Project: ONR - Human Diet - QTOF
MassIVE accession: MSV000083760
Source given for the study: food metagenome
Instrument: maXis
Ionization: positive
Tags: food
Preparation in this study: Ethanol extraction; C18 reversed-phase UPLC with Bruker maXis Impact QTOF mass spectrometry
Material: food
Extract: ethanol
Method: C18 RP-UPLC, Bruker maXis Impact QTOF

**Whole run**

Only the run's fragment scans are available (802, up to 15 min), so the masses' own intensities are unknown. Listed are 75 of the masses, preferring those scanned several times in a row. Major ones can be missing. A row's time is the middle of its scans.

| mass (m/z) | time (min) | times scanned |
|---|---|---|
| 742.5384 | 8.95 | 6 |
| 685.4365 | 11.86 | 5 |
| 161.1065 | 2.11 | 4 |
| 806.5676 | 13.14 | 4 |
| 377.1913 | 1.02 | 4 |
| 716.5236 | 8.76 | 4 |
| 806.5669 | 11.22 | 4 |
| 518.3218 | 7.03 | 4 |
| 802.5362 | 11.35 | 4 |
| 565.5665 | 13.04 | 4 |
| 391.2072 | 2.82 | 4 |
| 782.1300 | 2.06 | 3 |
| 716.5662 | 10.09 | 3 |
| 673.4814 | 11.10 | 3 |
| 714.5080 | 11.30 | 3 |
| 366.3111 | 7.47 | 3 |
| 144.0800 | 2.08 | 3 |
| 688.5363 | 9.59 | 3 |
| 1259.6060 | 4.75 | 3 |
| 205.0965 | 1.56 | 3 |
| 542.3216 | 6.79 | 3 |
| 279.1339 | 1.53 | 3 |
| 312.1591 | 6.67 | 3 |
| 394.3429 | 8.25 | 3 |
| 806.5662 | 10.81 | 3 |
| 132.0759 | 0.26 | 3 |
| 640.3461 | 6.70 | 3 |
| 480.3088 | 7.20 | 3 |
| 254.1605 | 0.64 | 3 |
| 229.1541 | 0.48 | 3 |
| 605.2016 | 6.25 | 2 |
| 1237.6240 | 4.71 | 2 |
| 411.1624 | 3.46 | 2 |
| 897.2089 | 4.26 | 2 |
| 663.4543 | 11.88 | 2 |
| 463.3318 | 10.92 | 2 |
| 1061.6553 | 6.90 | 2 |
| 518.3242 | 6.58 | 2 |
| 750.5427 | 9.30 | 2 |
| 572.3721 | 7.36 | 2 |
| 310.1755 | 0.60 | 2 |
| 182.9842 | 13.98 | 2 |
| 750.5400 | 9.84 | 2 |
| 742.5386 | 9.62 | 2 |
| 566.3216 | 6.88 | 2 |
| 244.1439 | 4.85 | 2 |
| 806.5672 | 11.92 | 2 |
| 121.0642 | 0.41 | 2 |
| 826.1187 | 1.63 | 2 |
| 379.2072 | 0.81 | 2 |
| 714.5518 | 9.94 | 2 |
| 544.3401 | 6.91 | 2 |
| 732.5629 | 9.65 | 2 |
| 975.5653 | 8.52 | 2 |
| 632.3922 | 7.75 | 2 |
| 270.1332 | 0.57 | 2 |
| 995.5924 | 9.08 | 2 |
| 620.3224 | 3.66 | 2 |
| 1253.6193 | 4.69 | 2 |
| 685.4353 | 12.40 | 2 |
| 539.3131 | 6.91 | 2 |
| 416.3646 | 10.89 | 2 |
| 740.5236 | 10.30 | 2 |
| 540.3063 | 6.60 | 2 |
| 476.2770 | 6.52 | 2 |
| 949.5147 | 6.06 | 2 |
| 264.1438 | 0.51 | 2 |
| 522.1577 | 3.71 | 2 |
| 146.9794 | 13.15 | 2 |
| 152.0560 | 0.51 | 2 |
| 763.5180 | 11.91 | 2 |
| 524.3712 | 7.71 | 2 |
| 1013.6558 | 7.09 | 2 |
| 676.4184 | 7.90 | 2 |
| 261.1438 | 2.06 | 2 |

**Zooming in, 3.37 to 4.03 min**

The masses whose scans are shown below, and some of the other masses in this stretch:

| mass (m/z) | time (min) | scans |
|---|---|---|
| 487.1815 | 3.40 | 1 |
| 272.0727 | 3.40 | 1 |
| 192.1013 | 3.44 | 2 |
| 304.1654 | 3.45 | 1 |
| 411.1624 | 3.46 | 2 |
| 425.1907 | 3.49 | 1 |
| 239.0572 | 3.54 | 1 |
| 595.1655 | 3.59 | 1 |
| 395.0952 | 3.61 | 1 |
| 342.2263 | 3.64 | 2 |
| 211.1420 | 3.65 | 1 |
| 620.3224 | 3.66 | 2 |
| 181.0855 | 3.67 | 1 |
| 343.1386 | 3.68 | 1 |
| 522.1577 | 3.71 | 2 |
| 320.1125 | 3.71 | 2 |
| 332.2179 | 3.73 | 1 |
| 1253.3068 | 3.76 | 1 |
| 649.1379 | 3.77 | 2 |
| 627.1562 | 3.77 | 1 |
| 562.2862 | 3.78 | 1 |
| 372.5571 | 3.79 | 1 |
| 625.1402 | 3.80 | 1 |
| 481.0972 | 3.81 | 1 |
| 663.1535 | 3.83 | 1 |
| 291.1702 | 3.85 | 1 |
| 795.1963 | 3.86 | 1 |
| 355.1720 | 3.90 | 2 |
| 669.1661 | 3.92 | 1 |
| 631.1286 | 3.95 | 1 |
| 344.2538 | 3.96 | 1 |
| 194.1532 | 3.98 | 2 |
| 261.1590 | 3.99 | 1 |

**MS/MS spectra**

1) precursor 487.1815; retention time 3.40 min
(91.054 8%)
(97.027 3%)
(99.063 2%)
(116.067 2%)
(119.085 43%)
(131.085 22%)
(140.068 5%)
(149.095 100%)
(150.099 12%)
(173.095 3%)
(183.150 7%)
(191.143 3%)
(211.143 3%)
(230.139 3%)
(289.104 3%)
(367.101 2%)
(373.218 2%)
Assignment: Small ions: 131.085 C10H11+, 119.085 C9H11+, 91.054 C7H7+. No confident formula. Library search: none.

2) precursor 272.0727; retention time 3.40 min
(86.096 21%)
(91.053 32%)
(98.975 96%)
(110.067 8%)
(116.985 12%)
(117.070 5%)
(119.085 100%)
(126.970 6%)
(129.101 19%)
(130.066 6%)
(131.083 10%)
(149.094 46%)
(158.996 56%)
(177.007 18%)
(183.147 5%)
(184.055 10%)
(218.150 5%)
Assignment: Small ions: 119.085 C9H11+, 117.070 C9H9+, 91.053 C7H7+, 86.096 C5H12N+. No confident formula. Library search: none.

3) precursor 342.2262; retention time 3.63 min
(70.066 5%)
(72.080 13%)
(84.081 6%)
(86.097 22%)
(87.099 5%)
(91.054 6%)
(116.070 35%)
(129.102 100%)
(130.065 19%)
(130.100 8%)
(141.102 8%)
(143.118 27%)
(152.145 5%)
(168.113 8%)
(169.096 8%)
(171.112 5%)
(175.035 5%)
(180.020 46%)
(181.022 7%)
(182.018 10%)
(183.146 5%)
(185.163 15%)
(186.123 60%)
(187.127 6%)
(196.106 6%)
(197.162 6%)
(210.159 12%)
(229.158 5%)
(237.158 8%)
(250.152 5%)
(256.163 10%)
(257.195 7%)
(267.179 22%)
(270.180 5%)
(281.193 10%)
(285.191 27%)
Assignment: Tentative composition C18H32NO5+. This spectrum alone may not be enough to confirm it.

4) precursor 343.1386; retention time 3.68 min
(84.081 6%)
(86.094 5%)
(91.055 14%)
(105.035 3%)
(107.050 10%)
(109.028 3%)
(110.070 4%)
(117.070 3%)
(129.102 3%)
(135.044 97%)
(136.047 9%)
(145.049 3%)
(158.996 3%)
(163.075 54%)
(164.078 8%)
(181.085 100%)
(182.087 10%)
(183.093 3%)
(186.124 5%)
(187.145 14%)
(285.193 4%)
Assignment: Losses from the precursor: C6H10O5 to 181.085, C6H12O6 to 163.075. Small ions: 107.050 C7H7O+, 84.081 C5H10N+. No confident formula. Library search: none.

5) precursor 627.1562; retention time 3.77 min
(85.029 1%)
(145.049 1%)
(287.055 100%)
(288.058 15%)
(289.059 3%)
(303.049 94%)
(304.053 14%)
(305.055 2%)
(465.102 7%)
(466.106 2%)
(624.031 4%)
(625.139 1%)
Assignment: The ion is C27H31O17+. Confidence 1.00. Likely class: Flavonoids.
Annotated peaks:
  287.055 C15H11O6+
  303.049 C15H11O7+
  465.102 C21H21O12+

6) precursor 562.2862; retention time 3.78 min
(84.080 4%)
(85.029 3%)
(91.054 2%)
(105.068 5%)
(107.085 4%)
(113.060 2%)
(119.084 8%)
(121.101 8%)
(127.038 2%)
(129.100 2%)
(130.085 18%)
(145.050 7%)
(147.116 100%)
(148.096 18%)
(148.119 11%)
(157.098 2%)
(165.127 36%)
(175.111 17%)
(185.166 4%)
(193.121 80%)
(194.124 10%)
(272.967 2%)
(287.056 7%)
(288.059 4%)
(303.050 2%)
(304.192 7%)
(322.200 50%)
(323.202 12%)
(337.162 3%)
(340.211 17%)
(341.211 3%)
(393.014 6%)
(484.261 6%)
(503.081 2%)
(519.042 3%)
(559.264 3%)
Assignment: Tentative composition C26H44NO12+. Confidence 0.72.
Annotated peaks:
  119.084 C9H11+
  121.101 C9H13+
  130.085 C6H12NO2+
  147.116 C11H15+
  148.096 C6H14NO3+
  165.127 C11H17O+
  175.111 C12H15O+
  193.121 C12H17O2+
  304.192 C18H26NO3+
  322.200 C18H28NO4+
  340.211 C18H30NO5+

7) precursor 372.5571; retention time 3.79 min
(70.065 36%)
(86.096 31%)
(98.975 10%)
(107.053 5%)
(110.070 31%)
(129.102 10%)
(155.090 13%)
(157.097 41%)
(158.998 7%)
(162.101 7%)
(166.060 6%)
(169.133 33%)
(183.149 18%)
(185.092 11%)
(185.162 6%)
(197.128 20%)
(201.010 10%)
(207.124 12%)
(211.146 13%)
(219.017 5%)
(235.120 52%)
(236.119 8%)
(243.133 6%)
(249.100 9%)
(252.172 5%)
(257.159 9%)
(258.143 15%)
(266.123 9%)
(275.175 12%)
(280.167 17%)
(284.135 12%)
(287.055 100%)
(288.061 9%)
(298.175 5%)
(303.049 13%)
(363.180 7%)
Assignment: Small ions: 129.102 C6H13N2O+, 86.096 C5H12N+, 70.065 C4H8N+. No confident formula. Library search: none.

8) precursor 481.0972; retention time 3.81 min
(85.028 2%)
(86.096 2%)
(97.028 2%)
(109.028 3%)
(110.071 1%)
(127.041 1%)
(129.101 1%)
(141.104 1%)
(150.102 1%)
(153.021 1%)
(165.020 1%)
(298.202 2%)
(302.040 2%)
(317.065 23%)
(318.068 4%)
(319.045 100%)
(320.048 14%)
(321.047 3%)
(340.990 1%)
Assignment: [M+H]+ of C21H20O13; a weak lead is myricetin 4'-O-glucopyranoside, O=c1c(O)c(-c2cc(O)c(OC3OC(CO)C(O)C(O)C3O)c(O)c2)oc2cc(O)cc(O)c12 or something close to it. Confidence 0.51. Likely class: Flavonoids.
Annotated peaks:
  317.065 C16H13O7+
  319.045 C15H11O8+

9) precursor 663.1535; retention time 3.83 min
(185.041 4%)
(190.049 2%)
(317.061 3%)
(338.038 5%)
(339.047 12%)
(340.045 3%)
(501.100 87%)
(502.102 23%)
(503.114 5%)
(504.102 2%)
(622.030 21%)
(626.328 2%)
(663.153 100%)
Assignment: Isorhamnetin-3,7-di-O-glucoside, COc1cc(-c2oc3cc(OC4OC(CO)C(O)C(O)C4O)cc(O)c3c(=O)c2OC2OC(CO)C(O)C(O)C2O)ccc1O or a close isomer (C28H32O17, [M+Na]+). Confidence 0.94. Likely class: Flavonoids.
Chance of each structure for C28H32O17 [M+Na]+:
  Isorhamnetin-3,7-di-O-glucoside, COc1cc(-c2oc3cc(OC4OC(CO)C(O)C(O)C4O)cc(O)c3c(=O)c2OC2OC(CO)C(O)C(O)C2O)ccc1O 11%
  COc1ccc(-c2cc(=O)c3c(O)c(OC4OC(CO)C(O)C(O)C4O)c(O)c(OC4OC(CO)C(O)C(O)C4O)c3o2)cc1 5%
  COc1cc(-c2oc3cc(O)cc(O)c3c(=O)c2OC2OC(CO)C(O)C(O)C2O)ccc1OC1OC(CO)C(O)C(O)C1O 4%
  something else 80%
Annotated peaks:
  185.041 C6H10NaO5+
  339.047 C16H12NaO7+
  663.153 C28H32NaO17+ precursor

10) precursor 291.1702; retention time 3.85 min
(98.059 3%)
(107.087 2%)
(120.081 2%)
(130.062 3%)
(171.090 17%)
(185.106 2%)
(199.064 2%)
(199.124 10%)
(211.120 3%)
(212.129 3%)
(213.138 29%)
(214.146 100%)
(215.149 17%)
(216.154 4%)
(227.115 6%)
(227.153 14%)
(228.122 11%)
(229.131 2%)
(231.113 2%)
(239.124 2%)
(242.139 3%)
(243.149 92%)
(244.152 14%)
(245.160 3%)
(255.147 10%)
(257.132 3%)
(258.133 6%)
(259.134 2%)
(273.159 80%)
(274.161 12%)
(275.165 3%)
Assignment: C16H23N2O3+; most likely C16H22N2O3 as [M+H]+. No structure assigned. Confidence 0.87.
Annotated peaks:
  171.090 C11H11N2+
  199.124 C13H15N2+ (C3H8O3 lost)
  213.138 C14H17N2+ (C2H6O3 lost)
  214.146 C14H18N2+•
  227.153 C15H19N2+ (CH2O2 + H2O lost)
  243.149 C15H19N2O+ (CH4O2 lost)
  255.147 C16H19N2O+ (2 H2O lost)
  273.159 C16H21N2O2+ (H2O lost)

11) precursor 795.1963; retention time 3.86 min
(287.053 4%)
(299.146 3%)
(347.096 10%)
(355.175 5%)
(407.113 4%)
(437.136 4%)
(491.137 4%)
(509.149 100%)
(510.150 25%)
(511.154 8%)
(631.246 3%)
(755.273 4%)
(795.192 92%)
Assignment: C33H40NaO21+; most likely C33H40O21 as [M+Na]+. No structure assigned. Confidence 0.93. Likely class: Flavonoids.
Chance of each structure for C33H40O21 [M+Na]+:
  Kaempferol 3-sophorotrioside, O=c1c(OC2OC(CO)C(O)C(O)C2OC2OC(CO)C(O)C(O)C2OC2OC(CO)C(O)C(O)C2O)c(-c2ccc(O)cc2)oc2cc(O)cc(O)c12 12%
  something else 88%
Annotated peaks:
  347.096 C14H19O10+
  355.175 C18H27O7+
  795.192 C33H40NaO21+ precursor

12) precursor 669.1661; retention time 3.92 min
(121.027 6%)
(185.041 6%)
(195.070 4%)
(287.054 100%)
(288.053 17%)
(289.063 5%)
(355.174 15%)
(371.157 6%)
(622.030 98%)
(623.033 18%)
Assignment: Tentative composition C29H33O18+. Some main peaks are unassigned, so the spectrum may be mixed.

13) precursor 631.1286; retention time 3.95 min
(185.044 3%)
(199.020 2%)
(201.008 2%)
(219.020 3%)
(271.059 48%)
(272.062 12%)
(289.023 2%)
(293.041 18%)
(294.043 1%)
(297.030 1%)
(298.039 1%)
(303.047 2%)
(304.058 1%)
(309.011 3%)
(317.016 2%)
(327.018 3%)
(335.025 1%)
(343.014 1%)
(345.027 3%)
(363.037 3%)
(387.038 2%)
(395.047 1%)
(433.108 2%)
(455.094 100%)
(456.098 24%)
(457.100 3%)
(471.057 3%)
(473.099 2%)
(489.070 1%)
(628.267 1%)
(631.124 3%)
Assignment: C27H28NaO16+; most likely C27H28O16 as [M+Na]+. No structure assigned. Confidence 0.97.
Annotated peaks:
  271.059 C15H11O5+
  293.041 C15H10NaO5+
  631.124 C27H28NaO16+ precursor

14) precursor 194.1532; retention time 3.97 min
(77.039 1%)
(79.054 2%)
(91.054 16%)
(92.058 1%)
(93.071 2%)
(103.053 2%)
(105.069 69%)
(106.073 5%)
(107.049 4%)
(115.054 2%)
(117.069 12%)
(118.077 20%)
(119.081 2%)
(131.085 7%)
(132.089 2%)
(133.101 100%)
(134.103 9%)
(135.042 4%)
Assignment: The ion is C12H20NO+. Confidence 1.00. Likely class: Prenol lipids.
Annotated peaks:
  91.054 C7H7+
  105.069 C8H9+ (C4H11NO lost)
  117.069 C9H9+
  118.077 C9H10+•
  131.085 C10H11+
  133.101 C10H13+ (C2H7NO lost)

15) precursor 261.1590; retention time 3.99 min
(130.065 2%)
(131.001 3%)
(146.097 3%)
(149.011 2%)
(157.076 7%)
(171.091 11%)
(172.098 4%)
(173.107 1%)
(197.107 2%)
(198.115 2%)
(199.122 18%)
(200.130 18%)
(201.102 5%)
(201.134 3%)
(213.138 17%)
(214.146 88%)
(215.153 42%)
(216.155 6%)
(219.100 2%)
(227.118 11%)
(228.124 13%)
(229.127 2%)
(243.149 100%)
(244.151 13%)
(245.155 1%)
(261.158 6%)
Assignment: C15H21N2O2+; most likely C15H20N2O2 as [M+H]+. No structure assigned. Confidence 0.99.
Annotated peaks:
  157.076 C10H9N2+
  171.091 C11H11N2+ (C4H10O2 lost)
  199.122 C13H15N2+ (C2H6O2 lost)
  200.130 C13H16N2+•
  201.102 C12H13N2O+ (C3H8O lost)
  213.138 C14H17N2+ (CH4O2 lost)
  214.146 C14H18N2+•
  215.153 C14H19N2+ (CH2O2 lost)
  227.118 C14H15N2O+
  228.124 C14H16N2O+•
  243.149 C15H19N2O+ (H2O lost)
  261.158 C15H21N2O2+ precursor

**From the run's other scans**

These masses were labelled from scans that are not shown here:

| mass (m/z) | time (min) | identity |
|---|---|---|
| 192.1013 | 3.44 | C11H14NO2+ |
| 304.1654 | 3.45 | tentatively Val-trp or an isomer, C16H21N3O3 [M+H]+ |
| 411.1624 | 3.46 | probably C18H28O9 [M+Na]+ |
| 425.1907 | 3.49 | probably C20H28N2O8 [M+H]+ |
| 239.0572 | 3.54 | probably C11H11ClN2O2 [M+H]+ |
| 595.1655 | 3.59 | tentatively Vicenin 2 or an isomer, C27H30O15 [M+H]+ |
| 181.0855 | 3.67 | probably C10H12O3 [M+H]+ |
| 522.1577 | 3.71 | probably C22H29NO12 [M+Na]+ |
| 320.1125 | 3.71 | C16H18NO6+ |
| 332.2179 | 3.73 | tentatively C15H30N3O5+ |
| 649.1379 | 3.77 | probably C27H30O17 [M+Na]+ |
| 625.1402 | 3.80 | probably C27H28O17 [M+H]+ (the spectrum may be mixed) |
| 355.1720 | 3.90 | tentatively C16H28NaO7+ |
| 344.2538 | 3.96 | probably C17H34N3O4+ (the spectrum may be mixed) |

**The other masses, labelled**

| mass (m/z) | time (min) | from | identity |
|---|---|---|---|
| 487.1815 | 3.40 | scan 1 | unknown |
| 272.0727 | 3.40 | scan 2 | unknown |
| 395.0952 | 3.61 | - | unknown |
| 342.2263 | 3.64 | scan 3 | tentatively C18H32NO5+ |
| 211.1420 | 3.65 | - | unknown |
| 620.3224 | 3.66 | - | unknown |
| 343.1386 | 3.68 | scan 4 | unknown |
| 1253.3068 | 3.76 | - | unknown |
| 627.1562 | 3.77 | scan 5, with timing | probably [M+H]+ of the molecule that gives 649.1379 (C27H30O17) |
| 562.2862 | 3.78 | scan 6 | tentatively C26H44NO12+ |
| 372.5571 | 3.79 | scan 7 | unknown |
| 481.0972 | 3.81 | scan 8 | tentatively myricetin 4'-O-glucopyranoside or an isomer, C21H20O13 [M+H]+ |
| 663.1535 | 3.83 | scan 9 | Isorhamnetin-3,7-di-O-glucoside or an isomer, C28H32O17 [M+Na]+ |
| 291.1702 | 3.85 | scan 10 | probably C16H22N2O3 [M+H]+ |
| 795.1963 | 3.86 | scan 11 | probably C33H40O21 [M+Na]+ |
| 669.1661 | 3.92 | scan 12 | tentatively C29H33O18+ (the spectrum may be mixed) |
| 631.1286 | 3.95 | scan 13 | probably C27H28O16 [M+Na]+ |
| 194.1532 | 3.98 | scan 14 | C12H20NO+ |
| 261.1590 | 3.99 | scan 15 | probably C15H20N2O2 [M+H]+ |

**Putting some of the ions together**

- At 3.77 min, 2 masses probably come from one molecule, C27H30O17: 649.1379 [M+Na]+ and 627.1562 [M+H]+.